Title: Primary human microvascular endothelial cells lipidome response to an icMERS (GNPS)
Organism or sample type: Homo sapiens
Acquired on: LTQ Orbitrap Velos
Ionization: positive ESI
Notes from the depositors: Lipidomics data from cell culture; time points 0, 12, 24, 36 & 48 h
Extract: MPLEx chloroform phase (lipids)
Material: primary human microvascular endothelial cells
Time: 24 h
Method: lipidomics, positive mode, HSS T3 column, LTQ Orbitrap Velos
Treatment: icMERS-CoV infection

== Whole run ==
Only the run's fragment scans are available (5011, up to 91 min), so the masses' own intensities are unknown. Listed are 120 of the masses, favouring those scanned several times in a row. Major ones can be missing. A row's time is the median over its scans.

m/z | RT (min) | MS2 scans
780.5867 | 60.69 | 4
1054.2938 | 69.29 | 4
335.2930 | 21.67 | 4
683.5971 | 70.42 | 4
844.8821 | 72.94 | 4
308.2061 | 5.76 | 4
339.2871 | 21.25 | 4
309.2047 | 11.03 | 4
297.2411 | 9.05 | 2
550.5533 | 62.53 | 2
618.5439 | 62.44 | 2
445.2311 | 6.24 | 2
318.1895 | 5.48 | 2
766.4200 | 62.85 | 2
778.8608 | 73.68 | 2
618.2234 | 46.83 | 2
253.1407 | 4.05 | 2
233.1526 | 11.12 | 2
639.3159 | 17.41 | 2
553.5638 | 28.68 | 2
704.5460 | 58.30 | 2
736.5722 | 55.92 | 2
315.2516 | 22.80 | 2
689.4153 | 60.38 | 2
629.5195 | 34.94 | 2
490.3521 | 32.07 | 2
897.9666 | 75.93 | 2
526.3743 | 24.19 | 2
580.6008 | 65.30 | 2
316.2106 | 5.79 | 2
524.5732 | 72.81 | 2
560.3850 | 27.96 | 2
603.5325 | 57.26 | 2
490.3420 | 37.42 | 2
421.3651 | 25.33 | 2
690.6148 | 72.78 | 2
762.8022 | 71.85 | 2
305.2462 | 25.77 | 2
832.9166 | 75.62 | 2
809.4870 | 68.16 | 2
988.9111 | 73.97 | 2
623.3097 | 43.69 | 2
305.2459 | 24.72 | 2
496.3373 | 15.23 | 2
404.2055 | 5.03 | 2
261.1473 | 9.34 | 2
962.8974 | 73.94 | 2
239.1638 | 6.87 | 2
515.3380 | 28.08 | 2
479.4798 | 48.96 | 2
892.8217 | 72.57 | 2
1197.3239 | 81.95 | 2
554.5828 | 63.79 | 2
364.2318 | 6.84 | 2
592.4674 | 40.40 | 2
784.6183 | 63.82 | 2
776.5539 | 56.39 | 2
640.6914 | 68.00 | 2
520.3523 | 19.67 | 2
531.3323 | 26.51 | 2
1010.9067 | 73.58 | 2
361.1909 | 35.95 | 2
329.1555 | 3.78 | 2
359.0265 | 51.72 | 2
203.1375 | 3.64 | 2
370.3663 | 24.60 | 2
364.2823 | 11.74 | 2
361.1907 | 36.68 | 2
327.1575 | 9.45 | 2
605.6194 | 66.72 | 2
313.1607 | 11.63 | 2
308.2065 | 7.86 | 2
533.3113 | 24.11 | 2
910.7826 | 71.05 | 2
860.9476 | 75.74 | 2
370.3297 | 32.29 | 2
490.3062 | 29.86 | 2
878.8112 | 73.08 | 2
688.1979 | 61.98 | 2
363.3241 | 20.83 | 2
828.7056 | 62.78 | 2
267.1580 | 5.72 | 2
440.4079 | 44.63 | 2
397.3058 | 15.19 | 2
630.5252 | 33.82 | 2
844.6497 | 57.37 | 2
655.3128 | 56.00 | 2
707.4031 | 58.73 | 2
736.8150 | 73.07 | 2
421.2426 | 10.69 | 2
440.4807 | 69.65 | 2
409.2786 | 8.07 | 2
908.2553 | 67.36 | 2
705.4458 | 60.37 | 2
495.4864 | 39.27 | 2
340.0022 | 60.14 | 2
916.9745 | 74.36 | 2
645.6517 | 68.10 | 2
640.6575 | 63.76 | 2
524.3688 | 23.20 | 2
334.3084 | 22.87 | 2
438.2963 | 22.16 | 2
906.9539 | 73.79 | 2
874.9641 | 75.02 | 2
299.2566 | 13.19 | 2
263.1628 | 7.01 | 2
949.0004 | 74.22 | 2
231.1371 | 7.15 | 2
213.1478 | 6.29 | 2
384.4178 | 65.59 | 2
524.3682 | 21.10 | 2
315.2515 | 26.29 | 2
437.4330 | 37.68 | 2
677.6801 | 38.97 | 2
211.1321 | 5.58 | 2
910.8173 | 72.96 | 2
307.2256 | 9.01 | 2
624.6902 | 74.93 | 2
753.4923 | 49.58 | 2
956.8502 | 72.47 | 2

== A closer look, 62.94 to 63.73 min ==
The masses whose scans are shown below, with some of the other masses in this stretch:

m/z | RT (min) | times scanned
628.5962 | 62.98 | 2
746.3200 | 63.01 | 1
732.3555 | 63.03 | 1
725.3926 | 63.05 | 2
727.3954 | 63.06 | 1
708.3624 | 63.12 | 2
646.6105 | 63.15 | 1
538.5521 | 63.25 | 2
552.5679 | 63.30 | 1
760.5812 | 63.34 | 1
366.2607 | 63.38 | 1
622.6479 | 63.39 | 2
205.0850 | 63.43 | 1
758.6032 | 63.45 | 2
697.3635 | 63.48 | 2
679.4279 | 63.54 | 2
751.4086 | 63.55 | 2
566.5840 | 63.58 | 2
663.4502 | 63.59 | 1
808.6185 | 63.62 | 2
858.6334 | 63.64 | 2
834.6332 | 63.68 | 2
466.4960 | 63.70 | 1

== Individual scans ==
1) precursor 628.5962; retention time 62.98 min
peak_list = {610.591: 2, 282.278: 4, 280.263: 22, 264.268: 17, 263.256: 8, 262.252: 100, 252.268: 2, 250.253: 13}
A weak lead: Cer 42:3;O2, C42H79NO3, [M+H-H2O]+. (p = 0.57).
Annotated peaks: 250.253 C17H32N+ | 262.252 C18H32N+ | 264.268 C18H34N+ | 280.263 C18H34NO+

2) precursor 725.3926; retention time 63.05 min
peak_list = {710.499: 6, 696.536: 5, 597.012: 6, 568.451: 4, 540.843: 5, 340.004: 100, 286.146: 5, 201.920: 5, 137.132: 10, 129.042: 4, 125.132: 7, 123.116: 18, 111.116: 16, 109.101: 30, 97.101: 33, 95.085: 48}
Fragments with one fitting formula: 137.132 C10H17+, 125.132 C9H17+, 123.116 C9H15+, 111.116 C8H15+, 109.101 C8H13+, 97.101 C7H13+, 95.085 C7H11+.

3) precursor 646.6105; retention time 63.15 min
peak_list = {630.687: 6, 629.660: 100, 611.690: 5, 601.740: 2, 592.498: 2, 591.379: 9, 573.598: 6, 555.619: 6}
Tentative composition C42H80NO3+. This scan alone may not settle the call. Some main peaks are unassigned, so the spectrum may be mixed.

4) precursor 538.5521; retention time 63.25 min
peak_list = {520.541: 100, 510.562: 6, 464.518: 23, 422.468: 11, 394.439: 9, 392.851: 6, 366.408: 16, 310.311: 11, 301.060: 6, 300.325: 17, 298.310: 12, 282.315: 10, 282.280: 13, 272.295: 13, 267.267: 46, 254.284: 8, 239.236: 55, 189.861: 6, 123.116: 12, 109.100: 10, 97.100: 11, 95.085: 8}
C35H72NO2+; most likely C35H71NO2 as [M+H]+. No structure assigned. (p = 0.85).
Annotated peaks: 95.085 C7H11+ | 97.100 C7H13+ | 109.100 C8H13+ | 123.116 C9H15+ | 239.236 C16H31O+ | 254.284 C17H36N+ | 267.267 C18H35O+ | 282.315 C19H40N+ | 298.310 C19H40NO+ | 300.325 C19H42NO+ | 366.408 C25H52N+ (loss of C10H20O2) | 394.439 C27H56N+ (loss of C8H16O2) | 464.518 C32H66N+ (loss of C3H6O2)
Chance of each structure for C35H71NO2 [M+H]+: 2-(heptadecylamino)octadec-4-ene-1,3-diol, CCCCCCCCCCCCCC=CC(O)C(CO)NCCCCCCCCCCCCCCCCC (0.14) | not listed (0.86)

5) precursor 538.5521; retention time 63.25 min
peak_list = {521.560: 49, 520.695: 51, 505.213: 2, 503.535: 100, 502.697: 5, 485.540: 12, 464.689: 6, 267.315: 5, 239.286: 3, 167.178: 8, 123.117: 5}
Reads as inorganic or metal-containing ion. (p = 0.80)

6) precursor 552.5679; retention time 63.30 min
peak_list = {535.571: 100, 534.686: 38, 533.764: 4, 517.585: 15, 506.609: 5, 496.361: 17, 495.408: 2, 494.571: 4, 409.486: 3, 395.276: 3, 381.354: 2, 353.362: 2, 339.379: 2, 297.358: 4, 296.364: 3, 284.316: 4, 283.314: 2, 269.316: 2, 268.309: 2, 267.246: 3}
Tentative composition C36H74NO2+. This scan alone may not settle the call.

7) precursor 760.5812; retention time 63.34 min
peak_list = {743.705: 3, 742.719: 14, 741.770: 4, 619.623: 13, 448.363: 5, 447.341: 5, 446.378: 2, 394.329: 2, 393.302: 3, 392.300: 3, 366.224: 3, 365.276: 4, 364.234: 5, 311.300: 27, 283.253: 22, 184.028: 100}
Probably PC 34:1, C42H82NO8P, as [M+H]+. (p = 0.77).
Annotated peaks: 184.028 C8H9O3P+•

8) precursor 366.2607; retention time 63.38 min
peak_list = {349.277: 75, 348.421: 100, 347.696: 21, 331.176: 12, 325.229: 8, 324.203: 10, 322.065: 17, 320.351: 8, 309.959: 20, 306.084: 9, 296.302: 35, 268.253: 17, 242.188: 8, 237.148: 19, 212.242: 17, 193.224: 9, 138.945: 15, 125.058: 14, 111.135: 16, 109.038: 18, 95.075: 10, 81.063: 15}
Tentative composition C21H36NO4+. This scan alone may not settle the call.

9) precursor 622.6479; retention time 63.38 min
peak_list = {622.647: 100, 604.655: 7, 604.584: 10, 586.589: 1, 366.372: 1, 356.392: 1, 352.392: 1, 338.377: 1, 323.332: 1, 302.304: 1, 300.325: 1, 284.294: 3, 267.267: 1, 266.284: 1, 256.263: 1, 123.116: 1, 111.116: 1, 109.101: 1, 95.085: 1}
Tentative composition C41H84NO2+. This scan alone may not settle the call.

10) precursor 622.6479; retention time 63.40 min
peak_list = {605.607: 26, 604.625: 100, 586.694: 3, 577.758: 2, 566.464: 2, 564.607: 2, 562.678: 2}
Reads as inorganic or metal-containing ion. (p = 0.65)

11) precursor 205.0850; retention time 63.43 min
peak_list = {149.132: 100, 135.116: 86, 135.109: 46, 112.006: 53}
Tentative composition C12H13O3+. This scan alone may not settle the call.

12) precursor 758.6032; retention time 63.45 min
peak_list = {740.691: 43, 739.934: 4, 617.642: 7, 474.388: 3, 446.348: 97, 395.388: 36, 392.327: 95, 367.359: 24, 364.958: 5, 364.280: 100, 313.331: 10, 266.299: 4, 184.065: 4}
Tentative composition C43H85NO7P+.

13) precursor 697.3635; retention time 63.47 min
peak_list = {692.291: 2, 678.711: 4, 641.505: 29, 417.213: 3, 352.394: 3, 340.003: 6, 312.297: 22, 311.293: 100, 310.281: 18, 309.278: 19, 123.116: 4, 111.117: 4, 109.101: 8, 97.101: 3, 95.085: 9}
Fragments with one fitting formula: 109.101 C8H13+, 95.085 C7H11+.

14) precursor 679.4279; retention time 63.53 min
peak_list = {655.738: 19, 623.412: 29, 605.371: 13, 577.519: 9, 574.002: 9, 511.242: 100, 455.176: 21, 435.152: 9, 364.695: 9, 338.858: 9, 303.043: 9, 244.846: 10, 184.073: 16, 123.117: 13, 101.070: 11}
Fragments with one fitting formula: 123.117 C9H15+, 101.070 C4H9N2O+.

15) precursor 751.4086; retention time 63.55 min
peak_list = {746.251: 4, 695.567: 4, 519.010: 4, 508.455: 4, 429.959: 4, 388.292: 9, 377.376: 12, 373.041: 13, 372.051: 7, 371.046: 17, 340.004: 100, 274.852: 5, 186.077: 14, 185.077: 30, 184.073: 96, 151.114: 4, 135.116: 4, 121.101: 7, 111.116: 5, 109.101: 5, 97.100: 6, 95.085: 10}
Fragments with one fitting formula: 121.101 C9H13+, 111.116 C8H15+, 97.100 C7H13+, 95.085 C7H11+.

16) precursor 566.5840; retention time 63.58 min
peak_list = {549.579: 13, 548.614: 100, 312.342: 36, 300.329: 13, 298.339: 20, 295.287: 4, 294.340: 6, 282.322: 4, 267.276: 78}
The ion is C37H76NO2+. This scan alone may not settle the call. Some main peaks are unassigned, so the spectrum may be mixed.

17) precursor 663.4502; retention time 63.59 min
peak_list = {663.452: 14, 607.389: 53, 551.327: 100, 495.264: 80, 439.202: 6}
Likely Tris(2,4-di-tert-butylphenyl)phosphate, CC(C)(C)c1ccc(OP(=O)(Oc2ccc(C(C)(C)C)cc2C(C)(C)C)Oc2ccc(C(C)(C)C)cc2C(C)(C)C)c(C(C)(C)C)c1 or a close isomer (C42H63O4P, [M+H]+). (p = 0.75). Class: Organic phosphoric acids and derivatives.
Annotated peaks: 439.202 C26H32O4P+ | 495.264 C30H40O4P+ (loss of C12H24) | 551.327 C34H48O4P+ (loss of C8H16) | 607.389 C38H56O4P+ (loss of C4H8) | 663.452 precursor
Chance of each structure for C42H63O4P [M+H]+: Tris(2,4-di-tert-butylphenyl)phosphate, CC(C)(C)c1ccc(OP(=O)(Oc2ccc(C(C)(C)C)cc2C(C)(C)C)Oc2ccc(C(C)(C)C)cc2C(C)(C)C)c(C(C)(C)C)c1 (0.40) | tris(3,5-ditert-butylphenyl) phosphate, CC(C)(C)c1cc(OP(=O)(Oc2cc(C(C)(C)C)cc(C(C)(C)C)c2)Oc2cc(C(C)(C)C)cc(C(C)(C)C)c2)cc(C(C)(C)C)c1 (0.04) | not listed (0.56)

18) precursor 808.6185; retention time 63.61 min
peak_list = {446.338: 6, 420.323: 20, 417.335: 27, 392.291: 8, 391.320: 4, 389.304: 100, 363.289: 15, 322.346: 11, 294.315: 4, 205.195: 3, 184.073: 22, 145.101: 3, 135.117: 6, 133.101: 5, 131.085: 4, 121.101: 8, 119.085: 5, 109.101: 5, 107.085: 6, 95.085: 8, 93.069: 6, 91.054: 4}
The ion is C47H87NO7P+. (p = 1.00). Class: Glycerophospholipids.
Annotated peaks: 93.069 C7H9+ | 95.085 C7H11+ | 107.085 C8H11+ | 109.101 C8H13+ | 119.085 C9H11+ | 121.101 C9H13+ | 133.101 C10H13+ | 135.117 C10H15+ | 184.073 C5H15NO4P+ | 322.346 C22H44N+ | 363.289 C23H39O3+ | 389.304 C25H41O3+ | 392.291 C20H43NO4P+ | 417.335 C27H45O3+ | 420.323 C22H47NO4P+ | 446.338 C24H49NO4P+

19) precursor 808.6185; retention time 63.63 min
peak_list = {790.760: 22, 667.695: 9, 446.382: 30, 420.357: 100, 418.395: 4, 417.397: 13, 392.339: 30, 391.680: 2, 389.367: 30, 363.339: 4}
The ion is C47H87NO7P+. This scan alone may not settle the call.

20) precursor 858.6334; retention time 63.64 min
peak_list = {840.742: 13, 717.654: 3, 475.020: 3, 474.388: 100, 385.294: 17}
The ion is C51H89NO7P+. This scan alone may not settle the call.

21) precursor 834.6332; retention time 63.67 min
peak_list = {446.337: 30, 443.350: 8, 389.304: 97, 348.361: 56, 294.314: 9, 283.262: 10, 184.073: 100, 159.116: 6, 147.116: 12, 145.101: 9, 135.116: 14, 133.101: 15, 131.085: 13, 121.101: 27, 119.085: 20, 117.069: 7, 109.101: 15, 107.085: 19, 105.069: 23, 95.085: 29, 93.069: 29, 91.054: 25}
The ion is C49H89NO7P+. (p = 0.98). Class: Glycerophospholipids.
Annotated peaks: 91.054 C7H7+ | 93.069 C7H9+ | 95.085 C7H11+ | 105.069 C8H9+ | 107.085 C8H11+ | 109.101 C8H13+ | 117.069 C9H9+ | 119.085 C9H11+ | 121.101 C9H13+ | 131.085 C10H11+ | 133.101 C10H13+ | 135.116 C10H15+ | 145.101 C11H13+ | 147.116 C11H15+ | 159.116 C12H15+ | 184.073 C5H15NO4P+ | 283.262 C18H35O2+ | 294.314 C20H40N+ | 348.361 C24H46N+ | 389.304 C25H41O3+ | 443.350 C29H47O3+ | 446.337 C24H49NO4P+

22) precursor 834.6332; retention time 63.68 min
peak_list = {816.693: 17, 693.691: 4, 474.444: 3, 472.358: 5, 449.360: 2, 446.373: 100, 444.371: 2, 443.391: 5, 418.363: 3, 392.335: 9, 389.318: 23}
Probably PE 44:4, C49H90NO8P, as [M+H-H2O]+. (p = 0.77).
Annotated peaks: 389.318 C29H41+ | 446.373 C25H53NO3P+

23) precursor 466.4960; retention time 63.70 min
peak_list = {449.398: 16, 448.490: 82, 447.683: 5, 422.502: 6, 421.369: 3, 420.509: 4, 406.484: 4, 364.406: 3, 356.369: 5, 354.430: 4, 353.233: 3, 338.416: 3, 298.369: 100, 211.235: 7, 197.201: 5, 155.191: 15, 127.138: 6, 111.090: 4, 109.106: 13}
The ion is C31H64NO+. This scan alone may not settle the call.

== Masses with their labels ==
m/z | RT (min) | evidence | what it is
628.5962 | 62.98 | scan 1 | tentatively Cer 42:3;O2, C42H79NO3 [M+H-H2O]+
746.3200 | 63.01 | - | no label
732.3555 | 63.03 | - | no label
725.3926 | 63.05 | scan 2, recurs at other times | no label (perhaps background, or a peak's tail)
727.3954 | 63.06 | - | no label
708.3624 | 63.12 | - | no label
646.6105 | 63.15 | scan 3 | tentatively C42H80NO3+ (the spectrum may be mixed)
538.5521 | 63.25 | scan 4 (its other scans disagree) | probably C35H71NO2 [M+H]+
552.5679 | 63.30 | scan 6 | tentatively C36H74NO2+
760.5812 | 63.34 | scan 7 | likely PC 34:1, C42H82NO8P [M+H]+
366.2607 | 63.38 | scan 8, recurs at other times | tentatively C21H36NO4+ (perhaps background, or a peak's tail)
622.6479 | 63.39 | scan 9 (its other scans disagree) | tentatively C41H84NO2+
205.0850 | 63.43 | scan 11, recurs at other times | tentatively C12H13O3+ (perhaps background, or a peak's tail)
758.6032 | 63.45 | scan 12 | tentatively C43H85NO7P+
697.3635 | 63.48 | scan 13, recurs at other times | no label (perhaps background, or a peak's tail)
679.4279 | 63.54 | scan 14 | no label
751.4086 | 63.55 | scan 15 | no label
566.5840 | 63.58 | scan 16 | probably C37H76NO2+ (the spectrum may be mixed)
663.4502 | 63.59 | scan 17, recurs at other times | likely Tris(2,4-di-tert-butylphenyl)phosphate or an isomer, C42H63O4P [M+H]+, usually a lab contaminant (perhaps background, or a peak's tail)
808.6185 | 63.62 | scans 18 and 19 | C47H87NO7P+
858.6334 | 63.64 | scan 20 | probably C51H89NO7P+
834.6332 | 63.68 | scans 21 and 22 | likely PE 44:4, C49H90NO8P [M+H-H2O]+
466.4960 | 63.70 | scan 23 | probably C31H64NO+